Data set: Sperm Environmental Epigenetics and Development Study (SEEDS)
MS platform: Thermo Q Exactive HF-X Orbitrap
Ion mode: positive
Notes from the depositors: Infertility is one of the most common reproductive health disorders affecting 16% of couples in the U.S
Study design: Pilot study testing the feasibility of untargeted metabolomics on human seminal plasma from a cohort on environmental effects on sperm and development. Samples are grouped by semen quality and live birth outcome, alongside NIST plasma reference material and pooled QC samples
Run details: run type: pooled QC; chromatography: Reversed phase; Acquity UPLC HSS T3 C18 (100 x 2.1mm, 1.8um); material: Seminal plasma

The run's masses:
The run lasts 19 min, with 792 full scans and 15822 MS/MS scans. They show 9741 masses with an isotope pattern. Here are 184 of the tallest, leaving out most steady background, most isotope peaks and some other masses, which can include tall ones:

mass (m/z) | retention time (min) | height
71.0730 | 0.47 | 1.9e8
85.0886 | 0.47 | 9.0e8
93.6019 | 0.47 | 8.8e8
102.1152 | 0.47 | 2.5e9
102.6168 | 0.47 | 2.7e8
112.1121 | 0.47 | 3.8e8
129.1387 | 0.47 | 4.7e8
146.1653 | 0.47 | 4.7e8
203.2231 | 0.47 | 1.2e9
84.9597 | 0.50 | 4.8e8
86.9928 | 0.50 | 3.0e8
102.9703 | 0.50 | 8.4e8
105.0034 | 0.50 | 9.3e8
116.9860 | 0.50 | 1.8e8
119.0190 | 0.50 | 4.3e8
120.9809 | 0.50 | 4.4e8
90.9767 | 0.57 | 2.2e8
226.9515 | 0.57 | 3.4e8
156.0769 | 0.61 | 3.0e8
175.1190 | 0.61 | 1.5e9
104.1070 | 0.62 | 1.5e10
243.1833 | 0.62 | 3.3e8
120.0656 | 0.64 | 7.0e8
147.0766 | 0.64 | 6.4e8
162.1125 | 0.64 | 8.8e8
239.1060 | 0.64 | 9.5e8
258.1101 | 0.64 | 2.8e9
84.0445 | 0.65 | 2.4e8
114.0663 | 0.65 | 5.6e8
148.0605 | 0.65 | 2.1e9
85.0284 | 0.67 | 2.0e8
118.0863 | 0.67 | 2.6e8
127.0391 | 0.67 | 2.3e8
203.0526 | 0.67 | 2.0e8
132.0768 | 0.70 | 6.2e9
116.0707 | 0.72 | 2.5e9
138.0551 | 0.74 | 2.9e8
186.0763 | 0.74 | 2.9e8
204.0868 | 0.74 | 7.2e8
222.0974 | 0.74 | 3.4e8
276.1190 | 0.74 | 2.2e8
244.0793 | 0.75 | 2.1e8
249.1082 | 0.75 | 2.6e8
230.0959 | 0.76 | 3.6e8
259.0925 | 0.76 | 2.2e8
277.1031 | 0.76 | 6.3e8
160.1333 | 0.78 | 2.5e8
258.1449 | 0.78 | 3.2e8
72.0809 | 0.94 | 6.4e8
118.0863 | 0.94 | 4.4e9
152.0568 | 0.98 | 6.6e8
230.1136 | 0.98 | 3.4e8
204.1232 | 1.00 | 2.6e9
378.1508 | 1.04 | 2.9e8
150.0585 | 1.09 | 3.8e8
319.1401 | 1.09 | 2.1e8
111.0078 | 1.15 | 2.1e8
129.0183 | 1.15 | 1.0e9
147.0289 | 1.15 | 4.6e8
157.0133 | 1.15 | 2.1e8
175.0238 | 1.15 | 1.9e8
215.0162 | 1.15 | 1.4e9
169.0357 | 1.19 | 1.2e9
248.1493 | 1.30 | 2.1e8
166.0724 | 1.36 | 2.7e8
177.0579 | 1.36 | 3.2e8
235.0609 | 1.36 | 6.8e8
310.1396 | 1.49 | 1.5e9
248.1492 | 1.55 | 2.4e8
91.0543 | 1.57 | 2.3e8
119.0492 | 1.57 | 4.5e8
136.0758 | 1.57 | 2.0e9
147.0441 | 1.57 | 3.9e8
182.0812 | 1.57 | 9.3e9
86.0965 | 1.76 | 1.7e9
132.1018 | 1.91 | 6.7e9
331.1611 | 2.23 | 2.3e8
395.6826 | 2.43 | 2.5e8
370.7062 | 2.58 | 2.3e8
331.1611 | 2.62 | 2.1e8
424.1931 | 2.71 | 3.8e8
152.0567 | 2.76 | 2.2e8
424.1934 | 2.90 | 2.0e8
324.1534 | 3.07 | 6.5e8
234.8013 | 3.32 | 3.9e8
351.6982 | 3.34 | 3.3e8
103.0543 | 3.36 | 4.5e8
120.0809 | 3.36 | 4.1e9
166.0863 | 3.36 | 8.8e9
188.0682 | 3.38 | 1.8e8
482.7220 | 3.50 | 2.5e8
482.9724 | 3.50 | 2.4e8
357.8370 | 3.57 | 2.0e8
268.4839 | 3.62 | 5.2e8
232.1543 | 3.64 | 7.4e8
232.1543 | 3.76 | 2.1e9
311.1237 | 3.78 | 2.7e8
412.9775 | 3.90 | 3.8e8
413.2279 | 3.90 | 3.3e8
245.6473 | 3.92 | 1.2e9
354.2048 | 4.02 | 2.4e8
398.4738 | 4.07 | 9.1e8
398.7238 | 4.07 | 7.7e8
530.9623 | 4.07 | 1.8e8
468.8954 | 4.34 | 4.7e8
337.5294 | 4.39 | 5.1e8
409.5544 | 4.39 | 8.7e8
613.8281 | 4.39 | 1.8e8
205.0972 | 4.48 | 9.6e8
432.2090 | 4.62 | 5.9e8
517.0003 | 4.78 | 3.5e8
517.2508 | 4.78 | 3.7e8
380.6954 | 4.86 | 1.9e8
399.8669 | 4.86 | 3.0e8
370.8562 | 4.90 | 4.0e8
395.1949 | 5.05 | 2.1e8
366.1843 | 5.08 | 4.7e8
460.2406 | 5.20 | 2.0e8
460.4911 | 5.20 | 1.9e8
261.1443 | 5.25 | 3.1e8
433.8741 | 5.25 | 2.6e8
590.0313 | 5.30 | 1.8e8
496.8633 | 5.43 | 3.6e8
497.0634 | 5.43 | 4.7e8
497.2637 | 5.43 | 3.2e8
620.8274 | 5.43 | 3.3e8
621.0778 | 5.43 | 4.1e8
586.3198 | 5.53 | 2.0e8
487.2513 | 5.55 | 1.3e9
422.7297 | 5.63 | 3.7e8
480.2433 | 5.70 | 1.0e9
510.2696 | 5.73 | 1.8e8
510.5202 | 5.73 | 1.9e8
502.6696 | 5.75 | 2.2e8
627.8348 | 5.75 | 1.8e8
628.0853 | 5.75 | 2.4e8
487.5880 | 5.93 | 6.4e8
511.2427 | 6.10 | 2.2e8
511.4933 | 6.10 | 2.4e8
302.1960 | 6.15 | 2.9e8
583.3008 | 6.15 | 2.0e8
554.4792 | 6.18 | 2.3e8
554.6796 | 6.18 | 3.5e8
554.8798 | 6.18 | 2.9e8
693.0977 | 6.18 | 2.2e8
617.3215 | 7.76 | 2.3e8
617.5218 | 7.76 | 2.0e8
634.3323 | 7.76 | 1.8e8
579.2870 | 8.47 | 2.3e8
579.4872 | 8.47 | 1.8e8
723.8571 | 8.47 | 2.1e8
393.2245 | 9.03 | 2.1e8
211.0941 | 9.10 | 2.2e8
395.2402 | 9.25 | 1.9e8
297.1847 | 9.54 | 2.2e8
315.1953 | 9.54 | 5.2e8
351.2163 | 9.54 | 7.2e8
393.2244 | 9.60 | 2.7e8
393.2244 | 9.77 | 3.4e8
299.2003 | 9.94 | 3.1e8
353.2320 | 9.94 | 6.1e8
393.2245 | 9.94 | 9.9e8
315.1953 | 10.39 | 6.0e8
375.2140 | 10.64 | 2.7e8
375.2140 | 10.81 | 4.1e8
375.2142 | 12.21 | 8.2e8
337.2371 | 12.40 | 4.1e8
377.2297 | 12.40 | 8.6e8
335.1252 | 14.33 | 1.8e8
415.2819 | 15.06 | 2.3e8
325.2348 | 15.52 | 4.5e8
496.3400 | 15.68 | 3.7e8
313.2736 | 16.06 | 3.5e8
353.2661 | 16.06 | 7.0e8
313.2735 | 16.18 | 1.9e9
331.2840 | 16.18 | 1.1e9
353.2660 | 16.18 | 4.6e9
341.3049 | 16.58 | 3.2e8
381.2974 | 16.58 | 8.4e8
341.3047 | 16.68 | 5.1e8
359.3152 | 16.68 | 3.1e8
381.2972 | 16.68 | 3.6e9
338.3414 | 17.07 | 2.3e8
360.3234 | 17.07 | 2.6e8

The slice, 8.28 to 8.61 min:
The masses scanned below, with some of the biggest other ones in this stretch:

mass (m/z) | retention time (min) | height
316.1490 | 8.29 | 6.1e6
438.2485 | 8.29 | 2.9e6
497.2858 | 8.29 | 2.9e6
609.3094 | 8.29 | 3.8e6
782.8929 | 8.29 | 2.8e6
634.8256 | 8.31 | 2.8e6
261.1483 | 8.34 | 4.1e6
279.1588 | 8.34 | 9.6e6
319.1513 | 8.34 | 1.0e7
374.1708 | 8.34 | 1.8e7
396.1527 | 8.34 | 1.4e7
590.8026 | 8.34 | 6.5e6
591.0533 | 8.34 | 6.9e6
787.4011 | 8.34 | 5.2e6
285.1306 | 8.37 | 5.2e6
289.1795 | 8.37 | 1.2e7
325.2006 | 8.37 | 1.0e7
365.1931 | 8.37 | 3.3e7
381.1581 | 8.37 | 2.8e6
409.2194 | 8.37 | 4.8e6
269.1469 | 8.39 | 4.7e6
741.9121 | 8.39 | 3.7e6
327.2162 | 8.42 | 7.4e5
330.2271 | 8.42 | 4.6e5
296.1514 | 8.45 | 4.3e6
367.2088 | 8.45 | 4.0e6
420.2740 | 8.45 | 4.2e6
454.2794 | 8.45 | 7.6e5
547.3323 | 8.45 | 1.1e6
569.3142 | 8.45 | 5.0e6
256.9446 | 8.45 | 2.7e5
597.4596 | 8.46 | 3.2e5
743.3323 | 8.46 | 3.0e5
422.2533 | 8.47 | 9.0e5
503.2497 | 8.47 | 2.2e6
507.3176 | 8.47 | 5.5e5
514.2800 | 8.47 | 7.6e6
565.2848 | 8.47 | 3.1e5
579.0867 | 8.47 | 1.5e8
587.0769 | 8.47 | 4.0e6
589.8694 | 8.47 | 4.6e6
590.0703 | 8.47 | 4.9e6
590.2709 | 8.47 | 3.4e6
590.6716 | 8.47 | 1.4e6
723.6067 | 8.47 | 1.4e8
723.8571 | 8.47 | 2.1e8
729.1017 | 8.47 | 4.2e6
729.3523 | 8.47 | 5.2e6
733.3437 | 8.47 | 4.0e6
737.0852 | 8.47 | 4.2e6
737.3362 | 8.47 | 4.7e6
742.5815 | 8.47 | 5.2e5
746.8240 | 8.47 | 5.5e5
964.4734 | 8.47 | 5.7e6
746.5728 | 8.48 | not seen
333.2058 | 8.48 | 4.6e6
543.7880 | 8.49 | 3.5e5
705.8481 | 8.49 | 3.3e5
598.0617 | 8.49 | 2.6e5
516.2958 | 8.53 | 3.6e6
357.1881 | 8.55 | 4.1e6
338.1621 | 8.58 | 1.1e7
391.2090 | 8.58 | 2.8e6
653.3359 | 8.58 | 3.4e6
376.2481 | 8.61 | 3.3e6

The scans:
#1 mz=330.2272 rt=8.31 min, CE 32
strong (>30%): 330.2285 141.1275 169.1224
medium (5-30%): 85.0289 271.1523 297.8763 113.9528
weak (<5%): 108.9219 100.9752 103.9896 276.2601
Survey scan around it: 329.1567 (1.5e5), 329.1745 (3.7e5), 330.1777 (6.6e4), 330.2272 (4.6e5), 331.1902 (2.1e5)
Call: Ion formula C17H32NO5+; adduct and structure open. Confidence 0.96.
Fragment ions:
85.0289: C4H5O2+
141.1275: C9H17O+
169.1224: C10H17O2+
330.2285: precursor

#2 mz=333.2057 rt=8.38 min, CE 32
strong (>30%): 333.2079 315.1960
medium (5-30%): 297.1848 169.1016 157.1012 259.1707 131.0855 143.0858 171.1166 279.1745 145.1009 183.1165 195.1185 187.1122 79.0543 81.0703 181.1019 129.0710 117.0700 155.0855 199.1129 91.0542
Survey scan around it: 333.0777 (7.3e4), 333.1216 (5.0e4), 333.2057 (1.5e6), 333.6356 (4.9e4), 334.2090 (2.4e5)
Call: Ion formula C20H29O4+; adduct and structure open. Confidence 1.00.
Fragment ions:
79.0543: C6H7+
81.0703: C6H9+
91.0542: C7H7+
117.0700: C9H9+
129.0710: C10H9+
131.0855: C10H11+
143.0858: C11H11+
145.1009: C11H13+
155.0855: C12H11+
157.1012: C12H13+
169.1016: C13H13+
171.1166: C13H15+
181.1019: C14H13+
183.1165: C14H15+
187.1122: C13H15O+
199.1129: C14H15O+
279.1745: C20H23O+
297.1848: C20H25O2+
315.1960: C20H27O3+
333.2079: precursor

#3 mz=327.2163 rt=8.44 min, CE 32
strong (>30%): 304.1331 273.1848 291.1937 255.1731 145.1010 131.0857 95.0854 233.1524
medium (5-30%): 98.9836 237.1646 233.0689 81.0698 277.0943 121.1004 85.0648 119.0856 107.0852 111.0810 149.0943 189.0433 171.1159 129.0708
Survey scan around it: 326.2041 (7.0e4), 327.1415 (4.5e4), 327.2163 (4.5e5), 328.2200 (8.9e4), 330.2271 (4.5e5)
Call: Tentative composition C18H31O5+. This ion alone may not settle the call. Confidence 0.88.
Fragment ions:
81.0698: C6H9+
85.0648: C5H9O+
95.0854: C7H11+
107.0852: C8H11+
111.0810: C7H11O+
119.0856: C9H11+
121.1004: C9H13+
129.0708: C10H9+
131.0857: C10H11+
145.1010: C11H13+
237.1646: C18H21+
273.1848: C18H25O2+

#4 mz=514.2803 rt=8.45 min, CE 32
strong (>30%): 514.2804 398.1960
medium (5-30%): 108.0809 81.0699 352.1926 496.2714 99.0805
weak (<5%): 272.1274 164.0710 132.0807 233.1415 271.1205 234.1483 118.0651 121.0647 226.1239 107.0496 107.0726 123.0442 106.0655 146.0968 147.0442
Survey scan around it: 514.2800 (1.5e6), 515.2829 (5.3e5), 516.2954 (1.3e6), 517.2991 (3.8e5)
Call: Tentative composition C29H40NO7+. Confidence 0.81.
Fragment ions:
81.0699: C6H9+
99.0805: C6H11O+
106.0655: C7H8N+
107.0496: C7H7O+
108.0809: C7H10N+
118.0651: C8H8N+
121.0647: C8H9O+
123.0442: C7H7O2+
132.0807: C9H10N+
164.0710: C9H10NO2+
234.1483: C14H20NO2+
272.1274: C16H18NO3+
398.1960: C23H28NO5+
496.2714: C29H38NO6+
514.2804: precursor

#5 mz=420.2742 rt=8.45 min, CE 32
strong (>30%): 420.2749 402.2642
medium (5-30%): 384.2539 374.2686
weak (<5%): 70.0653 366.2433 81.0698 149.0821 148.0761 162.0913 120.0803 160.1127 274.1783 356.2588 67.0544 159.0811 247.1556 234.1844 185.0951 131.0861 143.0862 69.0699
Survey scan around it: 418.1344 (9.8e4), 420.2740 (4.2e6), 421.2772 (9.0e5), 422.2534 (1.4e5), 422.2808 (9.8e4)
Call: Ion C24H38NO5+, likely [M+H]+ of C24H37NO5; structure open. Confidence 0.86.
Chance of each structure for C24H37NO5 [M+H]+:
Aspochalasin E, CC1=CC2C=C(C)C(C)C3C(CC(C)C)NC(=O)C23C(=O)CC(O)C(O)C(O)CC1 (0.15)
other (0.85)
Fragment ions:
70.0653: C4H8N+
81.0698: C6H9+
120.0803: C8H10N+
148.0761: C9H10NO+
162.0913: C10H12NO+
366.2433: C24H32NO2+
374.2686: C23H36NO3+
384.2539: C24H34NO3+
402.2642: C24H36NO4+
420.2749: precursor

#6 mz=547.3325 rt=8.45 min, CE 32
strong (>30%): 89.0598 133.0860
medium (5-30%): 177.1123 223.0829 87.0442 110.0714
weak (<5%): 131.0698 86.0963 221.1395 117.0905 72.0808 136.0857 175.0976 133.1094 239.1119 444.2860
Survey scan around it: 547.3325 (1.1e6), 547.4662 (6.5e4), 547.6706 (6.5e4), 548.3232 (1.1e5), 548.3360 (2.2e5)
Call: [M+H]+ of C24H50O13, probably dodecaethylene glycol, OCCOCCOCCOCCOCCOCCOCCOCCOCCOCCOCCOCCO. Confidence 0.82. Class: Organooxygen compounds.
Chance of each structure for C24H50O13 [M+H]+:
dodecaethylene glycol, OCCOCCOCCOCCOCCOCCOCCOCCOCCOCCOCCOCCO (0.82)
other (0.18)
Fragment ions:
87.0442: C4H7O2+
89.0598: C4H9O2+ (piece *CCOCCO)
133.0860: C6H13O3+ (piece *CCOCCOCCO)
177.1123: C8H17O4+ (piece *CCOCCOCCOCCO)

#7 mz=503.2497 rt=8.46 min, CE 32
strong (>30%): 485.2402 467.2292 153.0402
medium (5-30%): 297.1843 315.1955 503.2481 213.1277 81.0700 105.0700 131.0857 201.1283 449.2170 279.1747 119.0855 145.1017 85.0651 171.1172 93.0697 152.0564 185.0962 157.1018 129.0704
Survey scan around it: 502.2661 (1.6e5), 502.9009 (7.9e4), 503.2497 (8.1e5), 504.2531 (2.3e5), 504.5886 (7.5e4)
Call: Tentative formulas, best first: C25H35N4O7+, score 0.58. The first would be C25H34N4O7 as [M+H]+. Assuming C25H35N4O7+: assigned ions: 485.2402 C25H33N4O6+, 467.2292 C25H31N4O5+, 449.2170 C25H29N4O4+, 315.1955 C20H27O3+, 297.1843 C20H25O2+, 279.1747 C20H23O+, 213.1277 C15H17O+, 201.1283 C14H17O+, 185.0962 C13H13O+, 171.1172 C13H15+, 157.1018 C12H13+, 152.0564 C4H10NO5+, 145.1017 C11H13+, 131.0857 C10H11+, 129.0704 C10H9+, 119.0855 C9H11+, 105.0700 C8H9+, 93.0697 C7H9+, 85.0651 C5H9O+, 81.0700 C6H9+. Precursor loses H2O to 485.2402, 2 H2O to 467.2292.

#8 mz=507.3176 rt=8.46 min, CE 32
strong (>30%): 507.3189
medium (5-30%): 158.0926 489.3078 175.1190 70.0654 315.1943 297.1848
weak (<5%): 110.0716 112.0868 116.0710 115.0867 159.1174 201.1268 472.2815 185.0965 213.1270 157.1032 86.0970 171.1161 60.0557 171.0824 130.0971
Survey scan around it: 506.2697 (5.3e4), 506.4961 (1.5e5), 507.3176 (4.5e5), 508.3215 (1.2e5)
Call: Ion C26H43N4O6+, likely [M+H]+ of C26H42N4O6; structure open. Confidence 0.81.
Fragment ions:
70.0654: C4H8N+
86.0970: C5H12N+
110.0716: C5H8N3+
112.0868: C5H10N3+
115.0867: C5H11N2O+
116.0710: C5H10NO2+
130.0971: C5H12N3O+
158.0926: C6H12N3O2+
159.1174: C12H15+
171.1161: C13H15+
175.1190: C6H15N4O2+
185.0965: C13H13O+
201.1268: C14H17O+
213.1270: C15H17O+
297.1848: C20H25O2+
315.1943: C18H25N3O2+•
472.2815: C26H38N3O5+
489.3078: C26H41N4O5+
507.3189: precursor

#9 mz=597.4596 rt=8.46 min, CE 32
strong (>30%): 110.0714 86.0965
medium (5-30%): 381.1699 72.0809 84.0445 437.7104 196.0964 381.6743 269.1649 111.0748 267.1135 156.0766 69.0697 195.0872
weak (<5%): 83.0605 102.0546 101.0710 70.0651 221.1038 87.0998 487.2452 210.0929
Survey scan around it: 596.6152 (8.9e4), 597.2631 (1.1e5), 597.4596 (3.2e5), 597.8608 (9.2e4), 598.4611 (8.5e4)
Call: Small ions: 156.0766 C6H10N3O2+, 110.0714 C5H8N3+, 86.0965 C5H12N+, 84.0445 C4H6NO+, 72.0809 C4H10N+, 69.0697 C5H9+.

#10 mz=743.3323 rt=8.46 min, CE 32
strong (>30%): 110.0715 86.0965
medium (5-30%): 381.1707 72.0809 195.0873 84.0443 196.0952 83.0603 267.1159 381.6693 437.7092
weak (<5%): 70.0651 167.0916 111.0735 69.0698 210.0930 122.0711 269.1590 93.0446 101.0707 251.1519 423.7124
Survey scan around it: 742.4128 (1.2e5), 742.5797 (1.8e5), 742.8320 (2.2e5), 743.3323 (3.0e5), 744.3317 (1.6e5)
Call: Small ions: 110.0715 C5H8N3+, 86.0965 C5H12N+, 84.0443 C4H6NO+, 83.0603 C4H7N2+, 72.0809 C4H10N+. The spectrum may be mixed.

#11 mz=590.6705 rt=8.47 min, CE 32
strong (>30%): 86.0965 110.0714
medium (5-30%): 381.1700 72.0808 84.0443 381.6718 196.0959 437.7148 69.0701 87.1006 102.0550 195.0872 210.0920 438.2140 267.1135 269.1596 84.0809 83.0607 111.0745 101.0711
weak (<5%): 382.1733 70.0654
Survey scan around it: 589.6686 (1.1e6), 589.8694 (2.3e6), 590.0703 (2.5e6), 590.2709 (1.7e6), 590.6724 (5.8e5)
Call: Small ions: 110.0714 C5H8N3+, 102.0550 C4H8NO2+, 101.0711 C4H9N2O+, 86.0965 C5H12N+, 84.0809 C5H10N+, 84.0443 C4H6NO+, 83.0607 C4H7N2+, 72.0808 C4H10N+, 69.0701 C5H9+. The spectrum may be mixed.

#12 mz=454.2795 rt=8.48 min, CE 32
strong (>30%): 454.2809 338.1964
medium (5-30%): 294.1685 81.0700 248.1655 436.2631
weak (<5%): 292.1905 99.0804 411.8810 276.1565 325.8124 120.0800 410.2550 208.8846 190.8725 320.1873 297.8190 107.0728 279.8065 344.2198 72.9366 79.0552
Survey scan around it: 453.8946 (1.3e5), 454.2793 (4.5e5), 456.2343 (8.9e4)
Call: Tentative composition C24H40NO7+. Confidence 0.51.
Fragment ions:
79.0552: C6H7+
81.0700: C6H9+
99.0804: C6H11O+
120.0800: C8H10N+
248.1655: C15H22NO2+
292.1905: C17H26NO3+
338.1964: C18H28NO5+
410.2550: C22H36NO6+
454.2809: precursor

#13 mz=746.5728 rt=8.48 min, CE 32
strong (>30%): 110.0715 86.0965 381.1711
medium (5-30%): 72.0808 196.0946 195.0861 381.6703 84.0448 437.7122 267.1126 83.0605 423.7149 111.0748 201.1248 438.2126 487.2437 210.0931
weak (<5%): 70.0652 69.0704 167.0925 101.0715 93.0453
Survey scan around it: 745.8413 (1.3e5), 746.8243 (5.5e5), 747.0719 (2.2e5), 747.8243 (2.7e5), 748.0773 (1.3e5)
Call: Small ions: 110.0715 C5H8N3+, 86.0965 C5H12N+, 84.0448 C4H6NO+, 83.0605 C4H7N2+, 72.0808 C4H10N+.

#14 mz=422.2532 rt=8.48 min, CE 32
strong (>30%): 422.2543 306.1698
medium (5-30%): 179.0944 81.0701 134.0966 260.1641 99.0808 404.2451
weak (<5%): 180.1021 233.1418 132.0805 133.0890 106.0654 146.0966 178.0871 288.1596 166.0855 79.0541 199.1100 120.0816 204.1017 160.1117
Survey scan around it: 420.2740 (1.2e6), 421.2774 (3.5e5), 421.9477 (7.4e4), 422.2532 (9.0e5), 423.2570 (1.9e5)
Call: Tentative composition C23H36NO6+. Confidence 0.51.
Fragment ions:
81.0701: C6H9+
99.0808: C6H11O+
132.0805: C9H10N+
134.0966: C9H12N+
179.0944: C10H13NO2+•
180.1021: C10H14NO2+
260.1641: C16H22NO2+
306.1698: C17H24NO4+
422.2543: precursor

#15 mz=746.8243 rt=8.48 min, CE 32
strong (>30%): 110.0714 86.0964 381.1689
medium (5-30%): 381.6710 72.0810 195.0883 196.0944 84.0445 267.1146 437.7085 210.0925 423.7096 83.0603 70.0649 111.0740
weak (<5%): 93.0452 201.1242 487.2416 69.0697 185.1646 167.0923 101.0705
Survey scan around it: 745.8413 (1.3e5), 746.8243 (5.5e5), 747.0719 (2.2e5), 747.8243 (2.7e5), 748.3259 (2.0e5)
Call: Small ions: 110.0714 C5H8N3+, 86.0964 C5H12N+, 84.0445 C4H6NO+, 83.0603 C4H7N2+, 72.0810 C4H10N+, 70.0649 C4H8N+.

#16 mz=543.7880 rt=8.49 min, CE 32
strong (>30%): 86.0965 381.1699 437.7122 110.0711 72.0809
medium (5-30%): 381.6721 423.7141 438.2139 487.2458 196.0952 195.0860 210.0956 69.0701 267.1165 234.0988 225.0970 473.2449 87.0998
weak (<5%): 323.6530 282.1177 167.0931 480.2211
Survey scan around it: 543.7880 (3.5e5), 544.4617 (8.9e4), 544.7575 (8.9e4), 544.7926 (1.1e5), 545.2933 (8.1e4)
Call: Small ions: 110.0711 C5H8N3+, 86.0965 C5H12N+, 72.0809 C4H10N+, 69.0701 C5H9+.

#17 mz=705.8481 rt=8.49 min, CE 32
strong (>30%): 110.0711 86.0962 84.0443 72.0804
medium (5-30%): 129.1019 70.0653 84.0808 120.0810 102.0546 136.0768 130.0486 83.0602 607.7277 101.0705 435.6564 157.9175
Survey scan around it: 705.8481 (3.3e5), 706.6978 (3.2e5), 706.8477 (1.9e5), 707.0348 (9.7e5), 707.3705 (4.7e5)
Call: Small ions: 120.0810 C8H10N+, 110.0711 C5H8N3+, 102.0546 C4H8NO2+, 101.0705 C4H9N2O+, 86.0962 C5H12N+, 84.0808 C5H10N+, 84.0443 C4H6NO+, 83.0602 C4H7N2+, 72.0804 C4H10N+, 70.0653 C4H8N+. The spectrum may be mixed.

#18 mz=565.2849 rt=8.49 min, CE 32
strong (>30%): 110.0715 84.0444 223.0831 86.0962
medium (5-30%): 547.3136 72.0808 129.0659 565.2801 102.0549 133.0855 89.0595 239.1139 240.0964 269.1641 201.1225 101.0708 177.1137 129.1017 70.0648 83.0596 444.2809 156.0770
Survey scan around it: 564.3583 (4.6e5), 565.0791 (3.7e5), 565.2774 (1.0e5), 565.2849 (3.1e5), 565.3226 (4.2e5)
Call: Small ions: 156.0770 C6H10N3O2+, 129.0659 C5H9N2O2+, 110.0715 C5H8N3+, 102.0549 C4H8NO2+, 101.0708 C4H9N2O+, 89.0595 C4H9O2+, 86.0962 C5H12N+, 84.0444 C4H6NO+, 72.0808 C4H10N+, 70.0648 C4H8N+. The spectrum may be mixed.

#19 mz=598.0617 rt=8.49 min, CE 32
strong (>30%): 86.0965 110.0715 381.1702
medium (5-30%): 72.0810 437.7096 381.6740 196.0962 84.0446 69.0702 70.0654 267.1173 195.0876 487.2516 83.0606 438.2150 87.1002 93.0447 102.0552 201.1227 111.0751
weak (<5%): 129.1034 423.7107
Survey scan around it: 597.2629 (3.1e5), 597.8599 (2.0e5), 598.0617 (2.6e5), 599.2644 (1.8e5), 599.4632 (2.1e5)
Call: Small ions: 110.0715 C5H8N3+, 102.0552 C4H8NO2+, 93.0447 C5H5N2+, 86.0965 C5H12N+, 84.0446 C4H6NO+, 83.0606 C4H7N2+, 72.0810 C4H10N+, 70.0654 C4H8N+, 69.0702 C5H9+. The spectrum may be mixed.

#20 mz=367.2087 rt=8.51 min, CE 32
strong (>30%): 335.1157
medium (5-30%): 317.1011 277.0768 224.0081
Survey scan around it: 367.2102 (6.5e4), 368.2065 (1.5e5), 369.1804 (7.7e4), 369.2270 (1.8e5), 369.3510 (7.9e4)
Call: Ion formula C18H32NaO6+; adduct and structure open. This scan alone may not settle the call.

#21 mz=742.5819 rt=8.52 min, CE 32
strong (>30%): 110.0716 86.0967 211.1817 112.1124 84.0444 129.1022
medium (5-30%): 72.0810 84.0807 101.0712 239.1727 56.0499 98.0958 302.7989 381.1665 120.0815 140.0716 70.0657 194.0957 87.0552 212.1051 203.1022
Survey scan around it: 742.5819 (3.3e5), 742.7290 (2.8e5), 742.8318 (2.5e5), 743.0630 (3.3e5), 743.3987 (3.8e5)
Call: Small ions: 129.1022 C6H13N2O+, 120.0815 C8H10N+, 112.1124 C7H14N+, 110.0716 C5H8N3+, 101.0712 C4H9N2O+, 87.0552 C3H7N2O+, 86.0967 C5H12N+, 84.0807 C5H10N+, 84.0444 C4H6NO+, 72.0810 C4H10N+, 70.0657 C4H8N+, 56.0499 C3H6N+. The spectrum may be mixed.

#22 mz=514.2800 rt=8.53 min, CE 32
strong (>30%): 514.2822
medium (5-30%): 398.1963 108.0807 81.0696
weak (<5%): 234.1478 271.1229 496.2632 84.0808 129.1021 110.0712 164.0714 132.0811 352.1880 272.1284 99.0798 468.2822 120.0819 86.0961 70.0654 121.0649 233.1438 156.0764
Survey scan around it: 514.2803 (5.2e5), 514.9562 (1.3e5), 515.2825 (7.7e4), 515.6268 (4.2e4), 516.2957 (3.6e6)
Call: Tentative composition C29H40NO7+. Confidence 0.81.
Fragment ions:
70.0654: C4H8N+
81.0696: C6H9+
84.0808: C5H10N+
86.0961: C5H12N+
99.0798: C6H11O+
108.0807: C7H10N+
120.0819: C8H10N+
121.0649: C8H9O+
132.0811: C9H10N+
164.0714: C9H10NO2+
272.1284: C16H18NO3+
352.1880: C19H28O6+•
398.1963: C23H28NO5+
514.2822: precursor

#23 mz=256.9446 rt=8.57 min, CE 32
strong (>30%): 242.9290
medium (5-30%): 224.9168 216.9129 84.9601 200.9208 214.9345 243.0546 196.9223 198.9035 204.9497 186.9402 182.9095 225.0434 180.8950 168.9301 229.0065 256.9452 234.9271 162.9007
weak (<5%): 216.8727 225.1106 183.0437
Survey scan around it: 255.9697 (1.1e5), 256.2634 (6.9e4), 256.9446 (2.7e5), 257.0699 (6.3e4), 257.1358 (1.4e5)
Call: Reads as inorganic or metal-containing ion. Confidence 0.80. The spectrum may be mixed.

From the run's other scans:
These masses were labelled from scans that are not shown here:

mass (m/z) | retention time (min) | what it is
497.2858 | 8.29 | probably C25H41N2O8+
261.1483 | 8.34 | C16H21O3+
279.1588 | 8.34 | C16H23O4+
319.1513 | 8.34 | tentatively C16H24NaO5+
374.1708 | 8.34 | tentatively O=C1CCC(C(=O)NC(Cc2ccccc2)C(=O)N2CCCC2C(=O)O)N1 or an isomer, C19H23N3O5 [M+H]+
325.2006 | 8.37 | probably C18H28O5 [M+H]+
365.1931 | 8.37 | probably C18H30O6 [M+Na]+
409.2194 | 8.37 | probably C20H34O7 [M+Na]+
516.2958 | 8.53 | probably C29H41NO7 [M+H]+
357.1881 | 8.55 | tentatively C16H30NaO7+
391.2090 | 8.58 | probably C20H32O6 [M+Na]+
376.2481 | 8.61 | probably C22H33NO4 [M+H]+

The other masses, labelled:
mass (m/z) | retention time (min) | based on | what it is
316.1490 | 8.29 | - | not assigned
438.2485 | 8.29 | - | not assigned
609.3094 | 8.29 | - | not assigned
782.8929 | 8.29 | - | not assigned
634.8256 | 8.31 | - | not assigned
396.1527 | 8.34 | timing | probably [M+Na]+ of the molecule that gives 374.1708 (C19H23N3O5)
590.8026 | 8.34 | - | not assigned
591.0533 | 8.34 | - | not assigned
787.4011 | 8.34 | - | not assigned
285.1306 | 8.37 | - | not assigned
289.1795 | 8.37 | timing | probably [M+H-2H2O]+ of the molecule that gives 325.2006 (C18H28O5)
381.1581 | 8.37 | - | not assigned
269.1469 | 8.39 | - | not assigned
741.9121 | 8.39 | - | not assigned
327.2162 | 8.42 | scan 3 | tentatively C18H31O5+
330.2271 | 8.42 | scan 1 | C17H32NO5+
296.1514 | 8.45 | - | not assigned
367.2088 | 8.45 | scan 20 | probably C18H32NaO6+
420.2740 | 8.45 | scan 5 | probably C24H37NO5 [M+H]+
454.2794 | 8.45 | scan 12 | tentatively C24H40NO7+
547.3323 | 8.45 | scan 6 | likely dodecaethylene glycol, C24H50O13 [M+H]+, usually a lab contaminant
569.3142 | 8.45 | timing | probably [M+Na]+ of the molecule that gives 547.3323 (likely dodecaethylene glycol), usually a lab contaminant
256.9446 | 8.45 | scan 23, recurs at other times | probably an inorganic or metal-containing ion (perhaps background, or a peak's tail)
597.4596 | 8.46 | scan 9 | not assigned
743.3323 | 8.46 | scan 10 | not assigned
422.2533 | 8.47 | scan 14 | tentatively C23H36NO6+
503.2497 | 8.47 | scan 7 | not assigned
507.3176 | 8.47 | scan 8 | probably C26H42N4O6 [M+H]+
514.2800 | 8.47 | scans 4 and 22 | tentatively C29H40NO7+
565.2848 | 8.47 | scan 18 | not assigned
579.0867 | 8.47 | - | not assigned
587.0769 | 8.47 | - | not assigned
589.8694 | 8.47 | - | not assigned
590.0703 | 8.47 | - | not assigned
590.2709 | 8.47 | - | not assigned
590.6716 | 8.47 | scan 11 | not assigned
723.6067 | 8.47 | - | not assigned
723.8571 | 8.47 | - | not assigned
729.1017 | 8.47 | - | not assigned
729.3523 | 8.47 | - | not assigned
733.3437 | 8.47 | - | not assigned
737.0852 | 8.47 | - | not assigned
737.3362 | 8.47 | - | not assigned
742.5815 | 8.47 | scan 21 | not assigned
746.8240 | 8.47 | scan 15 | not assigned
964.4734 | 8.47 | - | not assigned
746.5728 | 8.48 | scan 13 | not assigned
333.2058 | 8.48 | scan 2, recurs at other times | C20H29O4+ (perhaps background, or a peak's tail)
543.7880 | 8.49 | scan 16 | not assigned
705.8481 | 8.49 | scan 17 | not assigned
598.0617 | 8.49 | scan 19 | not assigned
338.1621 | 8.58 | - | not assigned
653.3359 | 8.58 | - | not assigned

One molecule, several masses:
- At 8.34 min, 2 masses probably come from one molecule, tentatively O=C1CCC(C(=O)NC(Cc2ccccc2)C(=O)N2CCCC2C(=O)O)N1 or an isomer (C19H23N3O5): 374.1708 [M+H]+ and 396.1527 [M+Na]+.
- At 8.37 min, 2 masses probably come from one molecule, C18H28O5: 325.2006 [M+H]+ and 289.1795 [M+H-2H2O]+.
- At 8.45 min, 2 masses probably come from one molecule, likely dodecaethylene glycol (C24H50O13), usually a lab contaminant: 547.3323 [M+H]+ and 569.3142 [M+Na]+.